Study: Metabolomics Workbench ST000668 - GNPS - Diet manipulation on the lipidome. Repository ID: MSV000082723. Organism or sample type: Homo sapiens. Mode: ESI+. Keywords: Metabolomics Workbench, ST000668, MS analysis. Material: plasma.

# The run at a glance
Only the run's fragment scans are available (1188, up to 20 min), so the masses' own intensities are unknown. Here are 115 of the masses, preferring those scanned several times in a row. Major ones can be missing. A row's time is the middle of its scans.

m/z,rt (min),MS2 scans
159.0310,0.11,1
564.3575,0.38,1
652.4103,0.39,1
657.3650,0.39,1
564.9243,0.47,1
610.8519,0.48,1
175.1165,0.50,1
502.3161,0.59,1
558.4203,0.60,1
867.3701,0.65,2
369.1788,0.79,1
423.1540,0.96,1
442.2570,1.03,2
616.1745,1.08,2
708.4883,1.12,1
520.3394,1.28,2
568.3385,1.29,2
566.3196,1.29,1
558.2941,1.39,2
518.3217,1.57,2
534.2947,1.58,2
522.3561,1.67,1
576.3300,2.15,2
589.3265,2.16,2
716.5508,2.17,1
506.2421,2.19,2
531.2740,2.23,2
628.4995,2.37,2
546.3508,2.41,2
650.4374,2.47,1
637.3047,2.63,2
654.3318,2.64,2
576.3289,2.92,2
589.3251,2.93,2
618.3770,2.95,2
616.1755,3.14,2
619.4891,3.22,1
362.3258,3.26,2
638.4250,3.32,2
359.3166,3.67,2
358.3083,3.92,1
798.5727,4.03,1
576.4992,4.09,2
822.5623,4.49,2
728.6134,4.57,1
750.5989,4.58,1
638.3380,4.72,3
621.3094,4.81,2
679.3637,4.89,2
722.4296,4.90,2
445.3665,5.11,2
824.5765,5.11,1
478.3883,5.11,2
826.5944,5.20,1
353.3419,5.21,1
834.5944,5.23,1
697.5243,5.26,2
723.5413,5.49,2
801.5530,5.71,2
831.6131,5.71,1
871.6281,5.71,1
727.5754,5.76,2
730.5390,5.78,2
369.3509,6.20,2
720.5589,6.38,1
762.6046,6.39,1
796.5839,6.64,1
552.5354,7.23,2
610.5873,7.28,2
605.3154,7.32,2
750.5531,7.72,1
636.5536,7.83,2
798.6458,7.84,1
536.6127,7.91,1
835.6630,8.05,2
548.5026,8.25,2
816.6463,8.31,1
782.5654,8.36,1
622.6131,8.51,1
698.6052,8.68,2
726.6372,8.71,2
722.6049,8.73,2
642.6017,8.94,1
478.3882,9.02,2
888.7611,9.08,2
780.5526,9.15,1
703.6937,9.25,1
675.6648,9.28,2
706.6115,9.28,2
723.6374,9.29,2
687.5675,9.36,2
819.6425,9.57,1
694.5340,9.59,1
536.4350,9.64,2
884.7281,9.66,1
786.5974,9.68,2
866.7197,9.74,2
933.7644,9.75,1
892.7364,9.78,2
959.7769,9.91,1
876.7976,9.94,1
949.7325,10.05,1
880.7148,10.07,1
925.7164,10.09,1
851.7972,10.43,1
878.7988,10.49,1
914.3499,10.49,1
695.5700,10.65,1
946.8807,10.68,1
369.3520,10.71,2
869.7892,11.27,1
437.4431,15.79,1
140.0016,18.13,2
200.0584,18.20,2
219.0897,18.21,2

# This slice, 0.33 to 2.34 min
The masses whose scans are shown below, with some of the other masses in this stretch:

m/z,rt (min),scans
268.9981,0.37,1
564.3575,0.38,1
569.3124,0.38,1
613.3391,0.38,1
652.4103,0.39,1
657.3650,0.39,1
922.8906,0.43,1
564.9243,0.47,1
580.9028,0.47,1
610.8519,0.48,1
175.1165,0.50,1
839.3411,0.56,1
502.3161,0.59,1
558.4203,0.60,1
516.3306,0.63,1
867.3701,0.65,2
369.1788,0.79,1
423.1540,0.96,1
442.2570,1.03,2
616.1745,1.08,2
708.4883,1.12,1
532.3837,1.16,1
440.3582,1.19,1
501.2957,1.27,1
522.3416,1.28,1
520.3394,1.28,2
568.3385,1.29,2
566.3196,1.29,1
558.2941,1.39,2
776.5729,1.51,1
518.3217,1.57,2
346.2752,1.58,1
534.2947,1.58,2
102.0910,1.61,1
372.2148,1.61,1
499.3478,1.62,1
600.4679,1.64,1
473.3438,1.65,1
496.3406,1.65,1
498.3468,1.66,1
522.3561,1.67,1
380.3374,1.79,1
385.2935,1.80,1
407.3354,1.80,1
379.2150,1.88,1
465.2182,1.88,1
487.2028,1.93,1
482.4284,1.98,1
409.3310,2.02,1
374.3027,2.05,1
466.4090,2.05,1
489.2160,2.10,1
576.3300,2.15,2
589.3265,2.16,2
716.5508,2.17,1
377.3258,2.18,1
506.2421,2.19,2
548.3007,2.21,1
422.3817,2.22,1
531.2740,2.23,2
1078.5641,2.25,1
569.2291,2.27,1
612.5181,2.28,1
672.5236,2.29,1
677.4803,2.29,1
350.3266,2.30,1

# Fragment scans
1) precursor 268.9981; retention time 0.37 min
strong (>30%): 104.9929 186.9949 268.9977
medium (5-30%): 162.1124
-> Likely salt cluster ion: C6H9O6Na4+. Confidence 0.97.

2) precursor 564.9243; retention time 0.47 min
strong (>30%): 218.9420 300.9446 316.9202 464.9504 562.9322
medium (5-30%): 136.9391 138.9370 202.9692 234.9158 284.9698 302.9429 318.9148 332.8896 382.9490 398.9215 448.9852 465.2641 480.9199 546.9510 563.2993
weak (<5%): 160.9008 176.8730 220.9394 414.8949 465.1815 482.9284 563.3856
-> Reads as inorganic or metal-containing ion. Confidence 0.80.

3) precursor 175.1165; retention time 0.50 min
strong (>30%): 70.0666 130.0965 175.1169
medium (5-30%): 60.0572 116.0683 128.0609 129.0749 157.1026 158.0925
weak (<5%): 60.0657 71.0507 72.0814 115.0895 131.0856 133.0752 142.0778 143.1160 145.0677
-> Neutral losses: C2H6O to 129.0749. By mass alone: 130.0965 C5H12N3O+. No formula scored well. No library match.

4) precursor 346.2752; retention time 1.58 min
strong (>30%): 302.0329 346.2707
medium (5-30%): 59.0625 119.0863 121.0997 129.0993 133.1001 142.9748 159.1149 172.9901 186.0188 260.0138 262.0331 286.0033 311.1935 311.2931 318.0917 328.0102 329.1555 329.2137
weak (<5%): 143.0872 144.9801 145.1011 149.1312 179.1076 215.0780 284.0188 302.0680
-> By mass alone: 145.1011 C11H13+, 119.0863 C9H11+. No formula scored well. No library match.

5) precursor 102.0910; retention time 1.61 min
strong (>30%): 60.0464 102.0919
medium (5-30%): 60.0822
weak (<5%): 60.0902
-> Best ion formula, uncertain: C5H12NO+. Some main peaks are unassigned, so the spectrum may be mixed.

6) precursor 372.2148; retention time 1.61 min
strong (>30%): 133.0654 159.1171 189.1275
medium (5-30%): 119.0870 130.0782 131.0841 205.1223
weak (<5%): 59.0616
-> C22H30NO4+; most likely C22H26O4 as [M+NH4]+. No structure assigned. Confidence 0.80.
Assigned peaks: 131.0841 = C10H11+; 133.0654 = C9H9O+; 159.1171 = C12H15+; 189.1275 = C13H17O+ loss of C9H13NO3; 205.1223 = C13H17O2+ loss of C9H13NO2

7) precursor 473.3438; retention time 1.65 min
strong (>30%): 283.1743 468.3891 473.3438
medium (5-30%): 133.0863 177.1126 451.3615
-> [M+Na]+ of C24H50O7; a weak lead is Hexaethylene glycol monododecyl ether, CCCCCCCCCCCCOCCOCCOCCOCCOCCOCCO or something close to it. Confidence 0.56.
Assigned peaks: 283.1743 = C12H27O7+ loss of C12H23Na; 473.3438 = precursor

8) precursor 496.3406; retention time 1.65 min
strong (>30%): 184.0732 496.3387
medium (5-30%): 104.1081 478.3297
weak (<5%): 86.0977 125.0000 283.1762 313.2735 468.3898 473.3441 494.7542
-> LPC 16:0, C24H50NO7P, [M+H]+; lysophosphatidylcholine by its class-specific fragments. Branching and the place of the chain on the backbone are not determined.
Assigned peaks: 104.1081 = C5H14NO+; 125.0000 = C2H6O4P+; 184.0732 = C5H15NO4P+; 313.2735 = C19H37O3+ loss of C5H14NO4P; 478.3297 = C24H49NO6P+ loss of H2O; 496.3387 = precursor

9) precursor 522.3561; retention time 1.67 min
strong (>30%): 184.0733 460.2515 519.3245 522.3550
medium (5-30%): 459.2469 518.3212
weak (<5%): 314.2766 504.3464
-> Composition C26H53NO7P+; not identified further.

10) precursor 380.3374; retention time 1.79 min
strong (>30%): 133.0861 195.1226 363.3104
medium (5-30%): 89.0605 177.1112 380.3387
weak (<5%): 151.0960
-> [M+NH4]+ of C20H42O5; probably 3,6,9,12-Tetraoxatetracosan-1-ol, CCCCCCCCCCCCOCCOCCOCCOCCO or a near isomer. Confidence 0.79. Class: Organooxygen compounds.
Assigned peaks: 151.0960 = C6H15O4+; 195.1226 = C8H19O5+ loss of C12H27N; 363.3104 = C20H43O5+ loss of NH3; 380.3387 = precursor

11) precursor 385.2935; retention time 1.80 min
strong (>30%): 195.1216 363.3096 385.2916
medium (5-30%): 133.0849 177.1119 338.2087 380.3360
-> Comes out with scan 10, and together they fit one molecule, C20H42O5, as [M+NH4]+ there and [M+Na]+ here. [M+Na]+ of C20H42O5; probably 3,6,9,12-Tetraoxatetracosan-1-ol, CCCCCCCCCCCCOCCOCCOCCOCCO or a near isomer. Confidence 0.79.
Assigned peaks: 195.1216 = C8H19O5+ loss of C12H23Na; 385.2916 = precursor

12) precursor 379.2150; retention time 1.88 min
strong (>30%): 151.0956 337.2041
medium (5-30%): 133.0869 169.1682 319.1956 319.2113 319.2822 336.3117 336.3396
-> Neutral losses: C2H2O to 337.2041, C2H4O2 to 319.1956. Tentative formulas, best first: C18H35O6S+, score 0.08. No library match.

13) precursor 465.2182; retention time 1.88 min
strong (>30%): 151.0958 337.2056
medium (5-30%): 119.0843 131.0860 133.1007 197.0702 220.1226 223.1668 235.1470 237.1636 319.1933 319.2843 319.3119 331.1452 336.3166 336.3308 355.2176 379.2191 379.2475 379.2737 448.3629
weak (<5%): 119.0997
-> By mass alone: 133.1007 C10H13+, 131.0860 C10H11+. No formula scored well. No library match.

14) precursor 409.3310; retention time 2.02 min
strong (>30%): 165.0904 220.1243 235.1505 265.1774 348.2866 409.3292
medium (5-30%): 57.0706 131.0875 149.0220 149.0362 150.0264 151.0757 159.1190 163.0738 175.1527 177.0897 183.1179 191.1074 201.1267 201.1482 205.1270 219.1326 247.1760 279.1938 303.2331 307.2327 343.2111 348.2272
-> By mass alone: 57.0706 C4H9+. No formula scored well. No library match.

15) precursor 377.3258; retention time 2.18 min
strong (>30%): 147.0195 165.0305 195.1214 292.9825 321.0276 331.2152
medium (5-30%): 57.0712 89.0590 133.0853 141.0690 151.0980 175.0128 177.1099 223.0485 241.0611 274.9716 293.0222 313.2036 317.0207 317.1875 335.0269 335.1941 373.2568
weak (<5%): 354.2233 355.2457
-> C21H45O5+; most likely C21H44O5 as [M+H]+. No structure assigned.

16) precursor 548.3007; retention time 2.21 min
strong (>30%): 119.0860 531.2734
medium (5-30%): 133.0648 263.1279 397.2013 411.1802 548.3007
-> C33H42NO6+; most likely C33H38O6 as [M+NH4]+. No structure assigned. Confidence 0.90.
Assigned peaks: 119.0860 = C9H11+; 133.0648 = C9H9O+; 263.1279 = C15H19O4+; 397.2013 = C24H29O5+ loss of C9H13NO; 411.1802 = C24H27O6+ loss of C9H15N; 531.2734 = C33H39O6+ loss of NH3; 548.3007 = precursor

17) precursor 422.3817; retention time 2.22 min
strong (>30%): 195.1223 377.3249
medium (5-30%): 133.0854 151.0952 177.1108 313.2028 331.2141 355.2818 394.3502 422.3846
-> Neutral losses: C2H4 to 394.3502, C2H7N to 377.3249. No formula scored well. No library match.

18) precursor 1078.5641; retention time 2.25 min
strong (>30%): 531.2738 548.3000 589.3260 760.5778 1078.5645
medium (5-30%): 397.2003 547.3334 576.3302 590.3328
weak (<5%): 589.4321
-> Elutes with scan 16, and the two masses fit one molecule, C33H38O6, as [M+NH4]+ there and [2M+NH4]+ here. The ion is then C66H80NO12+.

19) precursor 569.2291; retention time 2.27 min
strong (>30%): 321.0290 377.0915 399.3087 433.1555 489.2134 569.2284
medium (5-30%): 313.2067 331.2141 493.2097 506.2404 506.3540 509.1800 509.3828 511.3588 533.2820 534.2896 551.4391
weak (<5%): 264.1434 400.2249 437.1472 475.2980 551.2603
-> Appears at about the same time as scan 16, and the two masses fit one molecule, C33H38O6, as [M+NH4]+ there and [M+K]+ here. That would make the ion C33H38KO6+.

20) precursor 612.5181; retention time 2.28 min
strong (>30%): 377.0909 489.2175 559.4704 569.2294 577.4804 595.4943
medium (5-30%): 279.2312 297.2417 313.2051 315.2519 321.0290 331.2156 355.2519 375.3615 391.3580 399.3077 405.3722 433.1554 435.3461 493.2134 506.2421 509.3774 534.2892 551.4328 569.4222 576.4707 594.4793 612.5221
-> C36H70NO6+; most likely C36H66O6 as [M+NH4]+. No structure assigned. Confidence 0.80.
Assigned peaks: 279.2312 = C18H31O2+; 297.2417 = C18H33O3+; 315.2519 = C18H35O4+; 375.3615 = C26H47O+; 391.3580 = C26H47O2+; 399.3077 = C23H43O5+; 405.3722 = C27H49O2+; 559.4704 = C36H63O4+ loss of 2 H2O + NH3; 577.4804 = C36H65O5+ loss of H2O + NH3; 595.4943 = C36H67O6+ loss of NH3; 612.5221 = precursor

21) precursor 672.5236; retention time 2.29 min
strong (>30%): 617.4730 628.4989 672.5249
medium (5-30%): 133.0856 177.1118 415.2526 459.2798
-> Composition C34H74NO11+; not identified further. This scan alone may not settle the call.

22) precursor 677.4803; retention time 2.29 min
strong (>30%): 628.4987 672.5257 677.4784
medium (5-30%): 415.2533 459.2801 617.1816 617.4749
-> Best ion formula, uncertain: C34H70NaO11+. This ion alone may not settle the call. Some main peaks are unassigned, so the spectrum may be mixed.

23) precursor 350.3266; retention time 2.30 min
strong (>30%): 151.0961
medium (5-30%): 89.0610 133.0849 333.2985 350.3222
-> [M+NH4]+ of C19H40O4; a weak lead is 2-[2-(2-tridecoxyethoxy)ethoxy]ethanol, CCCCCCCCCCCCCOCCOCCOCCO or something close to it. Confidence 0.51.
Assigned peaks: 151.0961 = C6H15O4+ loss of C13H29N; 333.2985 = C19H41O4+ loss of NH3; 350.3222 = precursor

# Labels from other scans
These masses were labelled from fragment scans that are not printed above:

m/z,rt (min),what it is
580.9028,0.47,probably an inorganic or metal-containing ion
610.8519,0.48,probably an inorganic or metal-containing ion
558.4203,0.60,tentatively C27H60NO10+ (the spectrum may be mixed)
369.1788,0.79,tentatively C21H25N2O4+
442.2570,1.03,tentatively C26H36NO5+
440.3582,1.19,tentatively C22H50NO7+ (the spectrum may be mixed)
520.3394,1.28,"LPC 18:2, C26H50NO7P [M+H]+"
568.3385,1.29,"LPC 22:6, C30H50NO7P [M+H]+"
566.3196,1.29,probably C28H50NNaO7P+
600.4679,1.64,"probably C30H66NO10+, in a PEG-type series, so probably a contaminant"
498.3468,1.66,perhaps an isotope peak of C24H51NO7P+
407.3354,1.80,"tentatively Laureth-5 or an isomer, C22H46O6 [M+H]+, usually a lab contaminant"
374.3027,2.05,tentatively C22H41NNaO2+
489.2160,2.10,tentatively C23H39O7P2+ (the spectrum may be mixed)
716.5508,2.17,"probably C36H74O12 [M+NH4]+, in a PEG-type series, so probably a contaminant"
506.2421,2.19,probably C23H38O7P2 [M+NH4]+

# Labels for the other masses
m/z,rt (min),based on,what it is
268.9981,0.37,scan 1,probably a salt cluster ion
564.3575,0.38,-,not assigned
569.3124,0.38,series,"probably an ethoxylated polymer, one of a series with steps of C2H4O"
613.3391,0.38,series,"probably an ethoxylated polymer, one of a series with steps of C2H4O"
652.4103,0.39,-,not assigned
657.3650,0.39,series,"probably an ethoxylated polymer, one of a series with steps of C2H4O"
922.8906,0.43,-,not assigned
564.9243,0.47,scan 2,probably an inorganic or metal-containing ion
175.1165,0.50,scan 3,not assigned
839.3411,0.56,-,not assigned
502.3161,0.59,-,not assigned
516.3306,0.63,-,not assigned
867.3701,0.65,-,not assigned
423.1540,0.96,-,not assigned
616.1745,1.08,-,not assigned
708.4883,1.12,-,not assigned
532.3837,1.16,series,"probably an ethoxylated polymer, one of a series with steps of C2H4O"
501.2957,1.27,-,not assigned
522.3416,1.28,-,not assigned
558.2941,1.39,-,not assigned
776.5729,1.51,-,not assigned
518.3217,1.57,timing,probably [M+Na]+ of the molecule that gives 496.3406 (LPC 16:0)
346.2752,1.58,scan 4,not assigned
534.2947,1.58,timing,probably [M+K]+ of the molecule that gives 496.3406 (LPC 16:0)
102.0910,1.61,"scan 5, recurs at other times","tentatively C5H12NO+ (the spectrum may be mixed) (perhaps background, or a peak's tail)"
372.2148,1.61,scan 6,probably C22H26O4 [M+NH4]+
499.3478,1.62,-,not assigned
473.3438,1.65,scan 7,"tentatively Hexaethylene glycol monododecyl ether or an isomer, C24H50O7 [M+Na]+, usually a lab contaminant"
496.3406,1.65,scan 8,"LPC 16:0, C24H50NO7P [M+H]+"
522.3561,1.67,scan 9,probably C26H53NO7P+
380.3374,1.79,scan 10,"likely 3,6,9,12-Tetraoxatetracosan-1-ol or an isomer, C20H42O5 [M+NH4]+, usually a lab contaminant"
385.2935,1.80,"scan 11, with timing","probably [M+Na]+ of the molecule that gives 380.3374 (likely 3,6,9,12-Tetraoxatetracosan-1-ol or an isomer), usually a lab contaminant"
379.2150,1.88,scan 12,not assigned
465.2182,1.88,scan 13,not assigned
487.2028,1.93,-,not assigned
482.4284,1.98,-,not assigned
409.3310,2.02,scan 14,not assigned
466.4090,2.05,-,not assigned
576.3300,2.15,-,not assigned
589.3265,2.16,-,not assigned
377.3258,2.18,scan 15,probably C21H44O5 [M+H]+
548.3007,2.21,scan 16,probably C33H38O6 [M+NH4]+
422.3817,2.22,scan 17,not assigned
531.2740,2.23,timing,probably [M+H]+ of the molecule that gives 548.3007 (C33H38O6)
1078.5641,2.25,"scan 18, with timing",probably [2M+NH4]+ of the molecule that gives 548.3007 (C33H38O6)
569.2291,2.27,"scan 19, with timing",probably [M+K]+ of the molecule that gives 548.3007 (C33H38O6)
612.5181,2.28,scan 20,probably C36H66O6 [M+NH4]+
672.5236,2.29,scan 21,"probably C34H74NO11+, in a PEG-type series, so probably a contaminant"
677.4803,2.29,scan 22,tentatively C34H70NaO11+ (the spectrum may be mixed)
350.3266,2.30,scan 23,"tentatively 2-[2-(2-tridecoxyethoxy)ethoxy]ethanol or an isomer, C19H40O4 [M+NH4]+, usually a lab contaminant"

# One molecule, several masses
- At 1.65 min, 3 masses probably come from one molecule, LPC 16:0 (C24H50NO7P): 496.3406 [M+H]+, 518.3217 [M+Na]+ and 534.2947 [M+K]+.
- At 1.79 min, 2 masses probably come from one molecule, likely 3,6,9,12-Tetraoxatetracosan-1-ol or an isomer (C20H42O5), usually a lab contaminant: 380.3374 [M+NH4]+ and 385.2935 [M+Na]+.
- At 2.21 min, 4 masses probably come from one molecule, C33H38O6: 548.3007 [M+NH4]+, 531.2740 [M+H]+, 569.2291 [M+K]+ and 1078.5641 [2M+NH4]+.